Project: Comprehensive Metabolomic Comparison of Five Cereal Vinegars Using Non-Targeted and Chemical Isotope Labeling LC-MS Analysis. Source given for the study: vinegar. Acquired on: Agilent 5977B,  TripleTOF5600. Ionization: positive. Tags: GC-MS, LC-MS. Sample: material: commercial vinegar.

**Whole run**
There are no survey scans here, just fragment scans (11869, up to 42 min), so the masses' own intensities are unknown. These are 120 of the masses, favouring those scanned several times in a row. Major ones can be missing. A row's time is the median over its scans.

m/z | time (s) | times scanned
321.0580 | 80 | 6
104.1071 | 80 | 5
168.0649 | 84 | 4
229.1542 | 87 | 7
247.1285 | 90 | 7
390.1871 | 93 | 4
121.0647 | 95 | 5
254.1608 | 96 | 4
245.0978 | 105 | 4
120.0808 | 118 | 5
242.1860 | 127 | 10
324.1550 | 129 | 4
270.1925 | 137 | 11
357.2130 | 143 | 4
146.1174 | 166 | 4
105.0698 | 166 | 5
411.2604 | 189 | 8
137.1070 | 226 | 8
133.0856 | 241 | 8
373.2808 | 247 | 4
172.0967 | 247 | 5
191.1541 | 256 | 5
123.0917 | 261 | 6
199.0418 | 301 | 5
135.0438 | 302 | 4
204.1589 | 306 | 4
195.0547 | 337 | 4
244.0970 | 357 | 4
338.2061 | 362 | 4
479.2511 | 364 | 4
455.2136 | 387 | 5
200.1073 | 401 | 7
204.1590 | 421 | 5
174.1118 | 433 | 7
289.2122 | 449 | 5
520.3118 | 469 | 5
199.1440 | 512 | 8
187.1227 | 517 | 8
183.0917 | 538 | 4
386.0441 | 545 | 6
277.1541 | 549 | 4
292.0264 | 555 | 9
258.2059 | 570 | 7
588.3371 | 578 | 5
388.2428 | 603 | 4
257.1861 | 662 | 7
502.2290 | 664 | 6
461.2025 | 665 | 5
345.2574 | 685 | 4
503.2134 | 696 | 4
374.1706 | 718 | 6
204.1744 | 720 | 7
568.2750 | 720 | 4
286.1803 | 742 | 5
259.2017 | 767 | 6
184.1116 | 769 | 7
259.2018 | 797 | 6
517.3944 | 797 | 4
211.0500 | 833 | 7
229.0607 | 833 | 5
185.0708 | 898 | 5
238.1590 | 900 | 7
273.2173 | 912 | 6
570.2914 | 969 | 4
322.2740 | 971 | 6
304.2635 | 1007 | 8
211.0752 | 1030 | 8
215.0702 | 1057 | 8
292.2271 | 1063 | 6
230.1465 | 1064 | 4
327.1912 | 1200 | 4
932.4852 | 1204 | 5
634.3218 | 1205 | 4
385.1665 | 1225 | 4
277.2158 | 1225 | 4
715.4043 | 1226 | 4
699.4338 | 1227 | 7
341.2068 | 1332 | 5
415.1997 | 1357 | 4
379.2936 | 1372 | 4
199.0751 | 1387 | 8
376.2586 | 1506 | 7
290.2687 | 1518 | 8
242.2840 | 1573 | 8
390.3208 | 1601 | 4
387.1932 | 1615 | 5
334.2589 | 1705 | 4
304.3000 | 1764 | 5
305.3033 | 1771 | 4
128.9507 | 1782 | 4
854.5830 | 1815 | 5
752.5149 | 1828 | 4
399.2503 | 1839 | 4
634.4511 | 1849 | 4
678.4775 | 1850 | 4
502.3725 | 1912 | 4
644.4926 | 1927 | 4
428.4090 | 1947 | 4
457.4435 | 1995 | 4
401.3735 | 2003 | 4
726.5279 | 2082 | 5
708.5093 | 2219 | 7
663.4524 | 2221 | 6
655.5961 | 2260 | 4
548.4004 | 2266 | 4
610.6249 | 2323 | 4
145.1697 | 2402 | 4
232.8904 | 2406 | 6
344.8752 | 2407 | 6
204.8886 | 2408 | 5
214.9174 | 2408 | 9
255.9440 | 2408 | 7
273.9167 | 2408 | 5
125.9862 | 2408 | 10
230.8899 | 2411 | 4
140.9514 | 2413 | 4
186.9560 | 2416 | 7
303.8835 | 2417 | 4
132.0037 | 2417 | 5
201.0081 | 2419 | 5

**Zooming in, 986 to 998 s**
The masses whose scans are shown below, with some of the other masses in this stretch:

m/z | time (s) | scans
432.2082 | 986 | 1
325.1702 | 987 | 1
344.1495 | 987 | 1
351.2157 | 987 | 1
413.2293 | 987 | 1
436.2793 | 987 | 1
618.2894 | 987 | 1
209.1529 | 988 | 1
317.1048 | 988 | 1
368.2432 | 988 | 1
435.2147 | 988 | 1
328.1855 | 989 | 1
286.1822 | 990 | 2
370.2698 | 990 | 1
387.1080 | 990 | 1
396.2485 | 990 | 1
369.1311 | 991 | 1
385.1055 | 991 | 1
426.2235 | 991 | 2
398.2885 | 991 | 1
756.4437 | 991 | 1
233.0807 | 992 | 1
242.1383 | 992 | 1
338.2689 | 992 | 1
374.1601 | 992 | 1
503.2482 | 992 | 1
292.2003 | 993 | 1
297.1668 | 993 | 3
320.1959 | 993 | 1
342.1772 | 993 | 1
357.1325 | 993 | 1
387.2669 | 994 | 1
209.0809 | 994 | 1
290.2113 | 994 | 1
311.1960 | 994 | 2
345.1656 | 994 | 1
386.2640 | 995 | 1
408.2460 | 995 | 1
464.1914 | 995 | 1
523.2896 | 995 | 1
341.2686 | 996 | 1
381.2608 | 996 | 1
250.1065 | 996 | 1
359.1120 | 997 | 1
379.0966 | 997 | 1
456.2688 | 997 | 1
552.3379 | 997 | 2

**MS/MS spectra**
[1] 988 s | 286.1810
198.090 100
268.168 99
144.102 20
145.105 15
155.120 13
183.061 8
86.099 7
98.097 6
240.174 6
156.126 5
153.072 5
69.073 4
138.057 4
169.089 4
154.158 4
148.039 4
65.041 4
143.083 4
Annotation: Ranked ion formulas (unconfirmed): C18H24NO2+, score 0.93. If right, neutral C18H23NO2, [M+H]+. If C18H24NO2+: assigned ions: 268.168 C18H22NO+, 240.174 C17H22N+, 198.090 C13H12NO+, 144.102 C7H14NO2+, 98.097 C6H12N+.

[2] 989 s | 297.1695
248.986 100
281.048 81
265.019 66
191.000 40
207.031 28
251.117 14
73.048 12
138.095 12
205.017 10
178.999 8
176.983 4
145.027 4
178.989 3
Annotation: Likely siloxane background ion. A better scan would help confirm this. Estimated probability 0.92.

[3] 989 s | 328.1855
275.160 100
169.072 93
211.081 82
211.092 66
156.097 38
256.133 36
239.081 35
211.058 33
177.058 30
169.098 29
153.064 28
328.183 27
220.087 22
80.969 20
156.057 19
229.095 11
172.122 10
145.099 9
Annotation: Best ion formula, uncertain: C15H26N3O5+. A better scan would help confirm this. Estimated probability 0.52.
Peak formulas, by exact mass:
156.057 C9H6N3+
169.098 C8H13N2O2+
275.160 C12H23N2O5+ loss of C3H3N

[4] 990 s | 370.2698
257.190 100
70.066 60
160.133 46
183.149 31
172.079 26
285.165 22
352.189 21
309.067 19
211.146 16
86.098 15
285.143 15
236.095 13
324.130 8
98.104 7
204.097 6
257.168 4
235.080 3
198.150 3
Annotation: C19H36N3O4+; most likely C19H35N3O4 as [M+H]+. No structure assigned. Estimated probability 0.95.
Peak formulas, by exact mass:
70.066 C4H8N+
86.098 C5H12N+
160.133 C8H18NO2+
183.149 C10H19N2O+
204.097 C7H14N3O4+
211.146 C11H19N2O2+
257.190 C18H25O+

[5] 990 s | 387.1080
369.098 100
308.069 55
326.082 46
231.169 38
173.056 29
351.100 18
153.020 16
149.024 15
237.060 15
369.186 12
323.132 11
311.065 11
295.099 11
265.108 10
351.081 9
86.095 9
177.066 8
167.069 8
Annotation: Best ion formula, uncertain: C20H19O8+. Estimated probability 0.54.
Peak formulas, by exact mass:
149.024 C8H5O3+
153.020 C7H5O4+
237.060 C8H13O8+
295.099 C18H15O4+ loss of C2H4O4
369.098 C20H17O7+ loss of H2O

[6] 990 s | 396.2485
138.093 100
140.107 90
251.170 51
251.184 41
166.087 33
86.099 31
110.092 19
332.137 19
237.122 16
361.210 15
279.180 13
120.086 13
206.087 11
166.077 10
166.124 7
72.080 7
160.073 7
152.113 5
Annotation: Low-mass fragments fit 166.124 C10H16NO+, 72.080 C4H10N+.

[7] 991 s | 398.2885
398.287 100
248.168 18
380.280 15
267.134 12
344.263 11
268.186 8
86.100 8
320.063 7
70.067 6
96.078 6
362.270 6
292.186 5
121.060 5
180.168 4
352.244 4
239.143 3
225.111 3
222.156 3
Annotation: Neutral losses: H2O to 380.280, 2 H2O to 362.270.

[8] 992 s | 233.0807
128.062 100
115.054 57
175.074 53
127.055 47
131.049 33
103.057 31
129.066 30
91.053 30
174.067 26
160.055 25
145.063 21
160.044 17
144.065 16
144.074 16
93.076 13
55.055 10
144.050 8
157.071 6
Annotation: Best ion formula, uncertain: C13H13O4+. Estimated probability 0.90.
Peak formulas, by exact mass:
55.055 C4H7+
91.053 C7H7+
115.054 C9H7+
127.055 C10H7+
131.049 C9H7O+
175.074 C11H11O2+ loss of C2H2O2

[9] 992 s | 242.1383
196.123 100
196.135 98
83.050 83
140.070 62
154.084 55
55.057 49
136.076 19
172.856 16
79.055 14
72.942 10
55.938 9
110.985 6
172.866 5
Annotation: Low-mass fragments fit 136.076 C8H10NO+, 83.050 C5H7O+, 79.055 C6H7+. Often a marker: 136.076 (tyrosine immonium); isomers are possible.

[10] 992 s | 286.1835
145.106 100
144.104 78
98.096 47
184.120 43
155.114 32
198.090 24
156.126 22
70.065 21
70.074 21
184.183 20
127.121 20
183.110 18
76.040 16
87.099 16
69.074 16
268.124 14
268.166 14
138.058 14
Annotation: Best ion formula, uncertain: C14H25N2O4+. The selected precursor is its M+1 isotope peak.

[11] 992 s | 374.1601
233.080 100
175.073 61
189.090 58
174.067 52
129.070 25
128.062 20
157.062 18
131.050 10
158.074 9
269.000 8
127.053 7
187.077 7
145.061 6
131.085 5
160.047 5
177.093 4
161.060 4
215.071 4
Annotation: [M+NH4]+ of C20H20O6; a weak lead is Conidendrin, COc1cc(C2c3cc(O)c(OC)cc3CC3C(=O)OCC32)ccc1O or something close to it. Estimated probability 0.50. Class: Lignan lactones.
Peak formulas, by exact mass:
129.070 C10H9+
131.050 C9H7O+
131.085 C10H11+
161.060 C10H9O2+
187.077 C12H11O2+
189.090 C12H13O2+
215.071 C13H11O3+
233.080 C13H13O4+
Structure candidates for C20H20O6 [M+NH4]+, most likely first:
Conidendrin, COc1cc(C2c3cc(O)c(OC)cc3CC3C(=O)OCC32)ccc1O, p=0.35
COc1cc(C2c3cc(O)c(OC)cc3CC3COC(=O)C32)ccc1O (in silico), p=0.05
not listed, p=0.60

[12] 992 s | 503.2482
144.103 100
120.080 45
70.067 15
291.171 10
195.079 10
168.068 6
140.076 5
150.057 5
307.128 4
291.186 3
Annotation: Low-mass fragments fit 144.103 C7H14NO2+, 120.080 C8H10N+. Often a marker: 120.080 (phenylalanine immonium); isomers are possible.

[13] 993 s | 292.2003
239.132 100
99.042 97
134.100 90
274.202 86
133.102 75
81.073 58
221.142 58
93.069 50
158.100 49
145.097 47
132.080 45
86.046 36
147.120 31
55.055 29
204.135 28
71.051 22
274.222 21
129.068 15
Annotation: Low-mass fragments fit 133.102 C10H13+, 132.080 C9H10N+, 55.055 C4H7+.

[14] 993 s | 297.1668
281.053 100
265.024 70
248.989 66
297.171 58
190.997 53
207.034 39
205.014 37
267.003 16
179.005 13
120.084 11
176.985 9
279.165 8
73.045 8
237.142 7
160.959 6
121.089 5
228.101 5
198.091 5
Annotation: Likely siloxane background ion. Estimated probability 0.95.

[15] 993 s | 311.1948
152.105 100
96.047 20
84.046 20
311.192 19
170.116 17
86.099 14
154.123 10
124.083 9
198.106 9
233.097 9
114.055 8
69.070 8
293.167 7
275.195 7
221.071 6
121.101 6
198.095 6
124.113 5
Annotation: Low-mass fragments fit 114.055 C5H8NO2+, 69.070 C5H9+.

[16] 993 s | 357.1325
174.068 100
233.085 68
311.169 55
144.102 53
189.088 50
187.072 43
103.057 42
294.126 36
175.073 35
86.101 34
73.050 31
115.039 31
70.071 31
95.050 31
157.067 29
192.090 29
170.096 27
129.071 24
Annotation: Composition C20H21O6+; not identified further. This ion alone may not settle the call.

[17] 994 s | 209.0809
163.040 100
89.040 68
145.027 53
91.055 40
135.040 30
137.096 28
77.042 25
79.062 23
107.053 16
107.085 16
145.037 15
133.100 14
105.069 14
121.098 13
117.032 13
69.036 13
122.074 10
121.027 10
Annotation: [M+H]+ of C11H12O4; best candidate, uncertain: Ethyl caffeate, CCOC(=O)C=Cc1ccc(O)c(O)c1. The call may need more than this one scan. Estimated probability 0.55.
Peak formulas, by exact mass:
91.055 C7H7+
105.069 C8H9+
107.085 C8H11+
137.096 C9H13O+ loss of C2O3
145.027 C9H5O2+
163.040 C9H7O3+ loss of C2H6O
Structure candidates for C11H12O4 [M+H]+, most likely first:
Ethyl caffeate, CCOC(=O)C=Cc1ccc(O)c(O)c1, p=0.55
not listed, p=0.45

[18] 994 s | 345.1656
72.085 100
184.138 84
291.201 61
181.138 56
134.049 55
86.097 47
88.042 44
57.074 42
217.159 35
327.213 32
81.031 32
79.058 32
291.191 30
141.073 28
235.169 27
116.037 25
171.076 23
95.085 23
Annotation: Low-mass fragments fit 86.097 C5H12N+. Often a marker: 86.097 (leucine or isoleucine immonium); isomers are possible.

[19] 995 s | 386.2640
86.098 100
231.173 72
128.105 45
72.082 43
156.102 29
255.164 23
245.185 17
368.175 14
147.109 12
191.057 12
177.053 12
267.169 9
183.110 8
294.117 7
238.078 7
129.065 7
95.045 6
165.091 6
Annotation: Composition C19H36N3O5+; not identified further. This ion alone may not settle the call.

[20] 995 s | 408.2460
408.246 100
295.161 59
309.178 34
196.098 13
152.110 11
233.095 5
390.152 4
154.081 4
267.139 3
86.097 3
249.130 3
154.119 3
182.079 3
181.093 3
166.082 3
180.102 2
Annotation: C19H35N3NaO5+; most likely C19H35N3O5 as [M+Na]+. No structure assigned. Estimated probability 0.84.
Peak formulas, by exact mass:
86.097 C5H12N+
166.082 C4H12N3O4+
182.079 C7H13NNaO3+
196.098 C10H14NO3+
295.161 C13H24N2NaO4+
309.178 C14H26N2NaO4+ loss of C5H9NO
408.246 precursor

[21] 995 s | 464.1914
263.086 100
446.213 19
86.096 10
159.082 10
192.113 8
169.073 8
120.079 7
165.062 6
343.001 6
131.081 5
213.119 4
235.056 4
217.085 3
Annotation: Low-mass fragments fit 131.081 C5H11N2O2+, 86.096 C5H12N+.

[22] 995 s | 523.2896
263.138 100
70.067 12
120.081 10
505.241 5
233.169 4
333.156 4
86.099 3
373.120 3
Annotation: C29H39N4O5+; most likely C29H38N4O5 as [M+H]+. No structure assigned. Estimated probability 0.94.
Peak formulas, by exact mass:
120.081 C8H10N+
263.138 C14H19N2O3+
Structure candidates for C29H38N4O5 [M+H]+, most likely first:
CCC(C)C(NC(=O)C(N)Cc1ccccc1)C(=O)N1CCCC1C(=O)NC(Cc1ccccc1)C(=O)O (in silico), p=0.05
CC(C)CC(N)C(=O)NC(Cc1ccccc1)C(=O)N1CCCC1C(=O)NC(Cc1ccccc1)C(=O)O (in silico), p=0.05
CC(C)CC(NC(=O)C(N)Cc1ccccc1)C(=O)N1CCCC1C(=O)NC(Cc1ccccc1)C(=O)O (in silico), p=0.03
not listed, p=0.87

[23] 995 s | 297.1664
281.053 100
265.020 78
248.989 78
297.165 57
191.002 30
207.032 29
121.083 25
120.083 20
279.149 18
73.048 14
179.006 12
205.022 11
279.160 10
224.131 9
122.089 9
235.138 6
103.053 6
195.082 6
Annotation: Likely siloxane background ion. A better scan would help confirm this. Estimated probability 0.93.

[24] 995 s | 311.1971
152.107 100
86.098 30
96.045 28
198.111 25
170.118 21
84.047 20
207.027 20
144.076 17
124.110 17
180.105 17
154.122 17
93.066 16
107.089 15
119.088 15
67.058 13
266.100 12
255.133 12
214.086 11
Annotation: Best ion formula, uncertain: C16H27N2O4+.

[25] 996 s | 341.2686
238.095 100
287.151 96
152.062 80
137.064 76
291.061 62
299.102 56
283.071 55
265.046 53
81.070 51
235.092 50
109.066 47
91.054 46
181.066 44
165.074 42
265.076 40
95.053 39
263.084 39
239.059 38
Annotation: Low-mass fragments fit 109.066 C7H9O+, 81.070 C6H9+.

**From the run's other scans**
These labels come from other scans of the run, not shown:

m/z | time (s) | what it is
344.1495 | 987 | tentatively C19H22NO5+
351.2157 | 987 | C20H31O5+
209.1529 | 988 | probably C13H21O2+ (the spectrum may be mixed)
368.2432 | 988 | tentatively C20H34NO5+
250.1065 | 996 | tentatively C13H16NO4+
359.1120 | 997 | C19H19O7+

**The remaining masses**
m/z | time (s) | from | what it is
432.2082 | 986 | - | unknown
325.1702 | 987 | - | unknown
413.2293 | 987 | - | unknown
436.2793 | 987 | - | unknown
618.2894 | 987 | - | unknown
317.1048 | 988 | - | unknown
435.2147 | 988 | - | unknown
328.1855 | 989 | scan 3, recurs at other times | tentatively C15H26N3O5+ (perhaps background, or a peak's tail)
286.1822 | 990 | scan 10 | perhaps an isotope peak of C14H25N2O4+
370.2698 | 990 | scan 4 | probably C19H35N3O4 [M+H]+
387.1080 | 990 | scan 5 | tentatively C20H19O8+
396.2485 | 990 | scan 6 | unknown
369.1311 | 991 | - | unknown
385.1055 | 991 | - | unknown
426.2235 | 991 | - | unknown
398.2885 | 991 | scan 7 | unknown
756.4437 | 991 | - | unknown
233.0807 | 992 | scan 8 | tentatively C13H13O4+
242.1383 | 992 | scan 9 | unknown
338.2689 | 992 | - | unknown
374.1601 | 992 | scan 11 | tentatively Conidendrin or an isomer, C20H20O6 [M+NH4]+
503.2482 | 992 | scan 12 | unknown
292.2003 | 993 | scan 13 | unknown
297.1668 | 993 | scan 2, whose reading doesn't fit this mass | unknown
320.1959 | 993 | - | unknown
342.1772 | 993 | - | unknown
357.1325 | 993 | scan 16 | probably C20H21O6+
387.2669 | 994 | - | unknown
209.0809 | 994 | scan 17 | tentatively Ethyl caffeate, C11H12O4 [M+H]+
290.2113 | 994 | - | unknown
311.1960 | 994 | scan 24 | tentatively C16H27N2O4+
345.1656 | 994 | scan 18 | unknown
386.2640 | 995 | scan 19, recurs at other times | probably C19H36N3O5+ (perhaps background, or a peak's tail)
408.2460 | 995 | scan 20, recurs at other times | probably C19H35N3O5 [M+Na]+ (perhaps background, or a peak's tail)
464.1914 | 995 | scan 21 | unknown
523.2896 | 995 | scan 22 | probably C29H38N4O5 [M+H]+
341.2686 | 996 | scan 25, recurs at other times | unknown (perhaps background, or a peak's tail)
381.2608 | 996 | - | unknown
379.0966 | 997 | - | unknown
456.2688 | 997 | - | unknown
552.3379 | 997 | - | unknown